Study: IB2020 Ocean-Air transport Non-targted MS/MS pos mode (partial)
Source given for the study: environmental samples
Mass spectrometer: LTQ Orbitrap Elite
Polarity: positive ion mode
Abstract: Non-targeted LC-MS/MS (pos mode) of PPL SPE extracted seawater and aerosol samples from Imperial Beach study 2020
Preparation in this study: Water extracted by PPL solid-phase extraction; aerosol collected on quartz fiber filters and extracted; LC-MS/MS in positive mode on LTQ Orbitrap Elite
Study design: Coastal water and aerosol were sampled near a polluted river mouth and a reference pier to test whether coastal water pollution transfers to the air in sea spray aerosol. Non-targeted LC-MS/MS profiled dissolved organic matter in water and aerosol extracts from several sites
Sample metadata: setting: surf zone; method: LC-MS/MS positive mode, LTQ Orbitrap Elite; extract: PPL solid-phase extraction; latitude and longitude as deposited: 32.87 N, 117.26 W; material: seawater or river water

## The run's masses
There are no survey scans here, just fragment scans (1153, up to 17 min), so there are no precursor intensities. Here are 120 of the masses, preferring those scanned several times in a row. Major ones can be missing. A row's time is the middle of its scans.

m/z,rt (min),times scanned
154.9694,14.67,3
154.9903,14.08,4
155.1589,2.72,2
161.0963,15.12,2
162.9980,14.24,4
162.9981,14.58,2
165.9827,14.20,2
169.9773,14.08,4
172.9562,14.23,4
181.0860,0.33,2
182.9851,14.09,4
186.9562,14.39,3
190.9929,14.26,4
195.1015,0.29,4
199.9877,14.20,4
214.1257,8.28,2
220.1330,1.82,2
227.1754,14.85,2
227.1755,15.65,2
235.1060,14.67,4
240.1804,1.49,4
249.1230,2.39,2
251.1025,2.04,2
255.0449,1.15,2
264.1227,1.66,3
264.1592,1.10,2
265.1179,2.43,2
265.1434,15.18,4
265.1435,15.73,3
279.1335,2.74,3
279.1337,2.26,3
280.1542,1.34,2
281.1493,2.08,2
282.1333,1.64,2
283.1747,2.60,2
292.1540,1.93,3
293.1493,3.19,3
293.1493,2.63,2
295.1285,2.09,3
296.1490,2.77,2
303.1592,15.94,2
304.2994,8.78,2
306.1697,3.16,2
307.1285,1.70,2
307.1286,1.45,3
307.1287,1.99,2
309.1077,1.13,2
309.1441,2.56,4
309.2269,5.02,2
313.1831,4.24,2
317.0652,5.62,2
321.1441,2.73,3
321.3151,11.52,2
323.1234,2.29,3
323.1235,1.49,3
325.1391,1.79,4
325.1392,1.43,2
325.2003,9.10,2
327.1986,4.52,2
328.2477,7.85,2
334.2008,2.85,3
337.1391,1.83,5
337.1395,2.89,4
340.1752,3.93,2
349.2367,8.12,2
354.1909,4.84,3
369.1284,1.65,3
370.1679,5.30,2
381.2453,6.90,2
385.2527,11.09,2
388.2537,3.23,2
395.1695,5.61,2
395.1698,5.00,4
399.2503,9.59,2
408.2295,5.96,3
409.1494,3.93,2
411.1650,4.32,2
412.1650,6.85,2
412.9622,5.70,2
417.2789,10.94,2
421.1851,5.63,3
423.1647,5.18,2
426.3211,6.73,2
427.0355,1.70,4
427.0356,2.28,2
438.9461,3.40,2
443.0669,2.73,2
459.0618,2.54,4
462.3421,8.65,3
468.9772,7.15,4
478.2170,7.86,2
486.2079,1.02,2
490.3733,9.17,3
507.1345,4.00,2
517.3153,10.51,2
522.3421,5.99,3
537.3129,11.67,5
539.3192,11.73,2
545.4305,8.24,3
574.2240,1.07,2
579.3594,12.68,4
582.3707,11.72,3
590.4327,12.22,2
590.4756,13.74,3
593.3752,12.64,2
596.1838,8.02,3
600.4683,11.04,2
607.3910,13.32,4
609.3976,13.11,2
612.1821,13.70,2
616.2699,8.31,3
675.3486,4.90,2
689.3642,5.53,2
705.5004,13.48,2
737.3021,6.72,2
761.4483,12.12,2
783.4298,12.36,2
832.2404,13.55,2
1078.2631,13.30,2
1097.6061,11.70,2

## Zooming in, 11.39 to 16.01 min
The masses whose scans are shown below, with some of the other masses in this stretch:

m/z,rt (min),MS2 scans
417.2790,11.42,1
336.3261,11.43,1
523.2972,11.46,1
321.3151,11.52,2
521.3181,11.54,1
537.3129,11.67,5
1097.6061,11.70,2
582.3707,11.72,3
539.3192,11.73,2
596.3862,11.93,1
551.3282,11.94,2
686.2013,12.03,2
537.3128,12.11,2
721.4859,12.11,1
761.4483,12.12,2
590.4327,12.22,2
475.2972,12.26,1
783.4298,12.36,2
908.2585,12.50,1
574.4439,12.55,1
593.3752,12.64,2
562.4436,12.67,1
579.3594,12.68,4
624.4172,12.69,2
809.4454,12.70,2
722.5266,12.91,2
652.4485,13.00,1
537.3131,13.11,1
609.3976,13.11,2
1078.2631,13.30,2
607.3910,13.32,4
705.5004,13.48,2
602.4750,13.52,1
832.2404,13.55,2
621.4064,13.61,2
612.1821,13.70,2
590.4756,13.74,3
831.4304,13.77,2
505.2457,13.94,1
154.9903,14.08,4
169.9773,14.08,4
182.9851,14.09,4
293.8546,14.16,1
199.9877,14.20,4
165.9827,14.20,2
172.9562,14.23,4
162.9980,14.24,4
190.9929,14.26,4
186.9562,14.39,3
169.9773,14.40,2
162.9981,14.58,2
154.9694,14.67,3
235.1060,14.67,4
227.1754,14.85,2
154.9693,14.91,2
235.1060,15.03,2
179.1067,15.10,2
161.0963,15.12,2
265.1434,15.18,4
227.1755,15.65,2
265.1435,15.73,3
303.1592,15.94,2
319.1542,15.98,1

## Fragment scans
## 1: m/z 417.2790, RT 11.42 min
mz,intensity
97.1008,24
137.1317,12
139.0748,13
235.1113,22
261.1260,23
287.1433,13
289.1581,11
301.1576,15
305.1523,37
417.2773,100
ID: Formula only (level 4): ion C29H37O2+; adduct uncertain.
Assigned peaks: 417.2773 = C29H37O2+ precursor; 305.1523 = C21H21O2+; 301.1576 = C22H21O+; 289.1581 = C21H21O+; 261.1260 = C19H17O+; 235.1113 = C17H15O+; 139.0748 = C8H11O2+; 137.1317 = C10H17+; 97.1008 = C7H13+

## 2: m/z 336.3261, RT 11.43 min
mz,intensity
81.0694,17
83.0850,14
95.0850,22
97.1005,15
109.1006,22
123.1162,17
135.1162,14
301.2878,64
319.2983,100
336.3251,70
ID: Composition C22H42NO+; not identified further. Confidence 0.99.
Assigned peaks: 336.3251 = C22H42NO+ precursor; 319.2983 = C22H39O+ (NH3 lost); 301.2878 = C22H37+ (H2O + NH3 lost); 135.1162 = C10H15+; 123.1162 = C9H15+; 109.1006 = C8H13+; 97.1005 = C7H13+; 95.0850 = C7H11+; 83.0850 = C6H11+; 81.0694 = C6H9+

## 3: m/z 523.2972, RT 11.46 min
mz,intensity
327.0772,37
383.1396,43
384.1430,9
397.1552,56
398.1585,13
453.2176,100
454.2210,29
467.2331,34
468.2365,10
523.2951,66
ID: Ion formula probably C32H44O4P+. Confidence 0.65.
Assigned peaks: 523.2951 = C32H44O4P+ precursor; 467.2331 = C28H36O4P+ (C4H8 lost); 453.2176 = C27H34O4P+ (C5H10 lost); 397.1552 = C23H26O4P+; 383.1396 = C22H24O4P+; 327.0772 = C18H16O4P+
Candidates for C32H43O4P [M+H]+, with the chance of each: CCC(C)(C)c1ccc(OP(=O)(Oc2ccc(C(C)(C)C)cc2)Oc2ccc(C(C)(C)CC)cc2)cc1 (in silico) 0.12; something else 0.88

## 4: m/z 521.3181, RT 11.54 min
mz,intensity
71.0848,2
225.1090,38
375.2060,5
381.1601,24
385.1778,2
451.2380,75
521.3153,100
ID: Ion formula probably C33H46O3P+. Confidence 0.64.
Assigned peaks: 521.3153 = C33H46O3P+ precursor; 451.2380 = C28H36O3P+ (C5H10 lost); 381.1601 = C23H26O3P+; 375.2060 = C22H32O3P+
Candidates for C33H45O3P [M+H]+, with the chance of each: tris[4-(2-methylbutan-2-yl)phenyl] phosphite, CCC(C)(C)c1ccc(OP(Oc2ccc(C(C)(C)CC)cc2)Oc2ccc(C(C)(C)CC)cc2)cc1 0.25; tris[2-(2-methylbutan-2-yl)phenyl] phosphite, CCC(C)(C)c1ccccc1OP(Oc1ccccc1C(C)(C)CC)Oc1ccccc1C(C)(C)CC 0.06; something else 0.69

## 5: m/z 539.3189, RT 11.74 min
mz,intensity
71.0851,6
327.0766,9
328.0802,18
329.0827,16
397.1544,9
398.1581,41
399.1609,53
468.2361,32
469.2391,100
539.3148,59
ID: Ion formula probably C33H46O4P+. The selected precursor is its M+2 isotope peak.

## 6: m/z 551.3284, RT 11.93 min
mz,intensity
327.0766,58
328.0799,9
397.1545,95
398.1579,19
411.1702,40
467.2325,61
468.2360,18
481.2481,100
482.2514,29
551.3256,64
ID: Ion formula probably C34H48O4P+. Confidence 0.66.
Assigned peaks: 551.3256 = C34H48O4P+ precursor; 481.2481 = C29H38O4P+ (C5H10 lost); 467.2325 = C28H36O4P+ (C6H12 lost); 411.1702 = C24H28O4P+; 397.1545 = C23H26O4P+; 327.0766 = C18H16O4P+

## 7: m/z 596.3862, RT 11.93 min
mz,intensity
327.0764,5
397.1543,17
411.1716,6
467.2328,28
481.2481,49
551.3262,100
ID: Mass differences fit C2H7N to 551.3262. Tentative formulas, best first: C36H55NO4P+, score 0.76. If C36H55NO4P+: peaks explained: 551.3262 C34H48O4P+, 481.2481 C29H38O4P+, 467.2328 C28H36O4P+, 411.1716 C24H28O4P+, 397.1543 C23H26O4P+, 327.0764 C18H16O4P+.

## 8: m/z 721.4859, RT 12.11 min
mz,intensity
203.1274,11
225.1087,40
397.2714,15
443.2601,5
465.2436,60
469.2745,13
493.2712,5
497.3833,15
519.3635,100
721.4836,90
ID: Likely formula C39H70O10 ([M+Na]+, ion C39H70NaO10+). Confidence 0.96. Likely class: Glycerolipids.
Assigned peaks: 721.4836 = C39H70NaO10+ precursor; 519.3635 = C29H52NaO6+; 497.3833 = C29H53O6+; 469.2745 = C23H42NaO8+; 465.2436 = C23H38NaO8+; 443.2601 = C21H40NaO8+; 225.1087 = C10H18NaO4+; 203.1274 = C10H19O4+
Candidates for C39H70O10 [M+Na]+, with the chance of each: CCCCCCCCCCCCCCCC(=O)OCC(COC(=O)CCCCCCCC(=O)OC)OC(=O)CCCCCCCC(=O)OC (in silico) 0.16; CCCCCCCCCCCCCCCC(=O)OC(COC(=O)CCCCCCCC(=O)OC)COC(=O)CCCCCCCC(=O)OC (in silico) 0.05; something else 0.79

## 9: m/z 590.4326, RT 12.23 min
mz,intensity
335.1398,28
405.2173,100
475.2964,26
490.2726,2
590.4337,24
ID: Tentative formulas, best first: C35H61NO4P+, score 0.30.

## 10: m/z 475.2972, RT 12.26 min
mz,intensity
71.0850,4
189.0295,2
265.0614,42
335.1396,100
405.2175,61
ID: Ion formula probably C28H44O4P+. Confidence 0.85. Likely class: Organic phosphoric acids and derivatives.
Assigned peaks: 405.2175 = C23H34O4P+ (C5H10 lost); 335.1396 = C18H24O4P+; 265.0614 = C13H14O4P+

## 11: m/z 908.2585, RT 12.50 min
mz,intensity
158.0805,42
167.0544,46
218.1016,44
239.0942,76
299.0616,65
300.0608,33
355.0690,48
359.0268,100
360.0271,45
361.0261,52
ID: Fragments with one fitting formula: 158.0805 C7H12NO3+.

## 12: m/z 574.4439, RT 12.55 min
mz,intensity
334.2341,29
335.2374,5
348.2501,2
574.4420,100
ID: Likely formula C33H61NO5 ([M+Na]+, ion C33H61NNaO5+). Confidence 0.99. Likely class: Carboxylic acids and derivatives.
Assigned peaks: 574.4420 = C33H61NNaO5+ precursor; 348.2501 = C19H35NNaO3+; 334.2341 = C18H33NNaO3+
Candidates for C33H61NO5 [M+Na]+, with the chance of each: CC(C)CCCCCCCC=CCCC(=O)OC(CCCCCCCCCCC(C)C)CC(=O)NCC(=O)O 0.24; 2-[8-[(Z)-pentadec-9-enoyl]oxyhexadecanoylamino]acetic acid, CCCCCC=CCCCCCCCC(=O)OC(CCCCCCCC)CCCCCCC(=O)NCC(=O)O 0.13; something else 0.63

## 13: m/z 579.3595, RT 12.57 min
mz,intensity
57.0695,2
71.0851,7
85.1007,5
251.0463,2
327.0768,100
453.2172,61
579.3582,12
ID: Likely formula C36H51O4P ([M+H]+, ion C36H52O4P+). Confidence 0.97. Likely class: Organic phosphoric acids and derivatives.
Assigned peaks: 579.3582 = C36H52O4P+ precursor; 453.2172 = C27H34O4P+; 327.0768 = C18H16O4P+; 85.1007 = C6H13+; 71.0851 = C5H11+
Candidates for C36H51O4P [M+H]+, with the chance of each: bis(4-nonylphenyl) phenyl phosphate, CCCCCCCCCc1ccc(OP(=O)(Oc2ccccc2)Oc2ccc(CCCCCCCCC)cc2)cc1 0.05; bis(2-nonylphenyl) phenyl phosphate, CCCCCCCCCc1ccccc1OP(=O)(Oc1ccccc1)Oc1ccccc1CCCCCCCCC 0.05; something else 0.90

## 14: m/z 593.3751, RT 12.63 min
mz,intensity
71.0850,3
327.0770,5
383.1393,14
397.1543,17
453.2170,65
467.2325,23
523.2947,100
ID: Tentative formulas, best first: C37H54O4P+, score 0.47; C27H53N4O10+, score 0.09.

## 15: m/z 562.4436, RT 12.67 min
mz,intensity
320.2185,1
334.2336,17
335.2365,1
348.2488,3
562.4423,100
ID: Likely formula C32H61NO5 ([M+Na]+, ion C32H61NNaO5+). Confidence 0.99. Likely class: Carboxylic acids and derivatives.
Assigned peaks: 562.4423 = C32H61NNaO5+ precursor; 348.2488 = C19H35NNaO3+; 334.2336 = C18H33NNaO3+; 320.2185 = C17H31NNaO3+
Candidates for C32H61NO5 [M+Na]+, with the chance of each: 2-(8-tetradecanoyloxyhexadecanoylamino)acetic acid, CCCCCCCCCCCCCC(=O)OC(CCCCCCCC)CCCCCCC(=O)NCC(=O)O 0.14; CC(C)CCCCCCCCCCC(=O)OC(CCCCCCCCCCC(C)C)CC(=O)NCC(=O)O 0.07; CCCCCCCCCCCCCC(=O)OC(CCCCCCCCCCCCC)CC(=O)NCC(=O)O (in silico) 0.06; something else 0.73

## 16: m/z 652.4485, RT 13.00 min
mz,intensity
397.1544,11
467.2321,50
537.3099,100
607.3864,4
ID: Tentative formulas, best first: C40H63NO4P+, score 0.19.

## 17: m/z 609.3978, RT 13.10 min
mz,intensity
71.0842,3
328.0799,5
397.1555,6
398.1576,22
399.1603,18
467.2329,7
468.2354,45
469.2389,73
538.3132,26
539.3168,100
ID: Ion formula probably C38H56O4P+. The selected precursor is its M+2 isotope peak.

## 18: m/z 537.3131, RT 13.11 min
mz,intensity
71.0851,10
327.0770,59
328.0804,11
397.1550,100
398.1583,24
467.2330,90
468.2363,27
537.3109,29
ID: Tentatively tris[4-(2-methylbutan-2-yl)phenyl] phosphate, CCC(C)(C)c1ccc(OP(=O)(Oc2ccc(C(C)(C)CC)cc2)Oc2ccc(C(C)(C)CC)cc2)cc1 or a related isomer (C33H45O4P, [M+H]+). Confidence 0.50.
Assigned peaks: 537.3109 = C33H46O4P+ precursor; 467.2330 = C28H36O4P+ (C5H10 lost); 397.1550 = C23H26O4P+; 327.0770 = C18H16O4P+; 71.0851 = C5H11+
Candidates for C33H45O4P [M+H]+, with the chance of each: tris[4-(2-methylbutan-2-yl)phenyl] phosphate, CCC(C)(C)c1ccc(OP(=O)(Oc2ccc(C(C)(C)CC)cc2)Oc2ccc(C(C)(C)CC)cc2)cc1 0.42; tris[2-(2-methylbutan-2-yl)phenyl] phosphate, CCC(C)(C)c1ccccc1OP(=O)(Oc1ccccc1C(C)(C)CC)Oc1ccccc1C(C)(C)CC 0.10; something else 0.48

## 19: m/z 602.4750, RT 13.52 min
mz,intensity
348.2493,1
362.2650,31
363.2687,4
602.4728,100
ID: Likely formula C35H65NO5 ([M+Na]+, ion C35H65NNaO5+). Confidence 0.99. Likely class: Carboxylic acids and derivatives.
Assigned peaks: 602.4728 = C35H65NNaO5+ precursor; 362.2650 = C20H37NNaO3+; 348.2493 = C19H35NNaO3+
Candidates for C35H65NO5 [M+Na]+, with the chance of each: COC(=O)CNC(=O)CC(CCCCCCCCCCCC(C)C)OC(=O)CCC=CCCCCCCCC(C)C 0.13; 2-[9-[(Z)-pentadec-9-enoyl]oxyoctadecanoylamino]acetic acid, CCCCCC=CCCCCCCCC(=O)OC(CCCCCCCCC)CCCCCCCC(=O)NCC(=O)O 0.12; CC(C)CCCCCCCC=CCCC(=O)OC(CCCCCCCCCCCCC(C)C)CC(=O)NCC(=O)O (in silico) 0.07; something else 0.68

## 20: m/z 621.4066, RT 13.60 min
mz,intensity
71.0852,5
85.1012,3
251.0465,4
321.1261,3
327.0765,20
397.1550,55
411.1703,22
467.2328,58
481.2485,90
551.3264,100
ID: Fragments with one fitting formula: 71.0852 C5H11+. Tentative formulas, best first: C39H58O4P+, score 0.27; C29H57N4O10+, score 0.10.

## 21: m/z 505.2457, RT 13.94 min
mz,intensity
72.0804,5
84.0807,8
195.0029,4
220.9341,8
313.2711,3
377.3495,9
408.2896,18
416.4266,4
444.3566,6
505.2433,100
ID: Fragments with one fitting formula: 84.0807 C5H10N+, 72.0804 C4H10N+. Possible markers: 84.0807 (lysine or pipecolate immonium).

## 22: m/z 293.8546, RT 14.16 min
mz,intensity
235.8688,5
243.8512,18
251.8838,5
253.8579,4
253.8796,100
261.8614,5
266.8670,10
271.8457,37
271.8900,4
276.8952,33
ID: Reads as inorganic or metal-containing ion. Confidence 0.80.

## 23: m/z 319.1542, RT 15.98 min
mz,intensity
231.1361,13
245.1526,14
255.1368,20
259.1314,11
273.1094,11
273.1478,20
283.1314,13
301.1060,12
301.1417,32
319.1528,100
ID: Composition C18H23O5+; not identified further. Confidence 0.98.
Assigned peaks: 319.1528 = C18H23O5+ precursor; 301.1417 = C18H21O4+ (H2O lost); 283.1314 = C18H19O3+ (2 H2O lost); 273.1478 = C17H21O3+ (CH2O2 lost); 259.1314 = C16H19O3+ (C2H4O2 lost); 255.1368 = C17H19O2+ (CH2O2 + H2O lost); 245.1526 = C16H21O2+ (C2H2O3 lost); 231.1361 = C15H19O2+ (C3H4O3 lost)

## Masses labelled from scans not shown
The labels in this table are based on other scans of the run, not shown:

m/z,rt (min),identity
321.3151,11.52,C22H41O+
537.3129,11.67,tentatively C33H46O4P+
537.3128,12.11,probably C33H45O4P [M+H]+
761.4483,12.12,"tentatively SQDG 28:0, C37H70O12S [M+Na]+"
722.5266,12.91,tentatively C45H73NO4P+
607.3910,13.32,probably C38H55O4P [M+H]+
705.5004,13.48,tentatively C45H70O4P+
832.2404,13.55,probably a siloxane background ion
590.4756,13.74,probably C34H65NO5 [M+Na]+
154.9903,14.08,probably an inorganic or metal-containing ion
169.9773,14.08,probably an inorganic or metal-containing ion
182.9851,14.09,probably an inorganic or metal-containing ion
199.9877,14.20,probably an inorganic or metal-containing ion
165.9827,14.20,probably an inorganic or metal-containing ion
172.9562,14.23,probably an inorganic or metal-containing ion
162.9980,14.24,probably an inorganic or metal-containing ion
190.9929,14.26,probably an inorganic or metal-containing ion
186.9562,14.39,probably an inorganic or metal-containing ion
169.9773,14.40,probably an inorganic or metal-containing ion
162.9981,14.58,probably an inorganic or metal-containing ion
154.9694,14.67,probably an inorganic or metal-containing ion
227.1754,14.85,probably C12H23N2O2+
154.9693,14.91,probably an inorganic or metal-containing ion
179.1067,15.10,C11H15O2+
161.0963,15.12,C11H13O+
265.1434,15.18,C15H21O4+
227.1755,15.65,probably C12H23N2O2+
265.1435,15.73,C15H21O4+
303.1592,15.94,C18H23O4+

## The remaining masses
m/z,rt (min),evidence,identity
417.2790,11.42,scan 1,C29H37O2+
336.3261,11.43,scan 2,C22H42NO+
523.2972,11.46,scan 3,tentatively C32H44O4P+
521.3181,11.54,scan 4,tentatively C33H46O3P+
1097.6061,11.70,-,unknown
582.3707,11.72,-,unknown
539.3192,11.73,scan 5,perhaps an isotope peak of C33H46O4P+
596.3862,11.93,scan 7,unknown
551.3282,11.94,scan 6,tentatively C34H48O4P+
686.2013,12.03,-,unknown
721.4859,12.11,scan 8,probably C39H70O10 [M+Na]+
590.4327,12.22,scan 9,unknown
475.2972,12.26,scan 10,tentatively C28H44O4P+
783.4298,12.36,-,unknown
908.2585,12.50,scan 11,unknown
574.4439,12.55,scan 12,probably C33H61NO5 [M+Na]+
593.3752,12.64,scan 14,unknown
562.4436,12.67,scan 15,probably C32H61NO5 [M+Na]+
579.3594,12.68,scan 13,probably C36H51O4P [M+H]+
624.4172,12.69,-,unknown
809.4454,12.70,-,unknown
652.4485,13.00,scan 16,unknown
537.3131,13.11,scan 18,"tentatively tris[4-(2-methylbutan-2-yl)phenyl] phosphate or an isomer, C33H45O4P [M+H]+, usually a lab contaminant"
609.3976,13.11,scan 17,perhaps an isotope peak of C38H56O4P+
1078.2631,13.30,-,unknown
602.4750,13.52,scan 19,probably C35H65NO5 [M+Na]+
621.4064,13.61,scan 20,unknown
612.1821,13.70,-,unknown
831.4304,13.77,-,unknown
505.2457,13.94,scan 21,unknown
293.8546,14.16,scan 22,probably an inorganic or metal-containing ion
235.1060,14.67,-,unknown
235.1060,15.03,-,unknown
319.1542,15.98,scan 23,C18H23O5+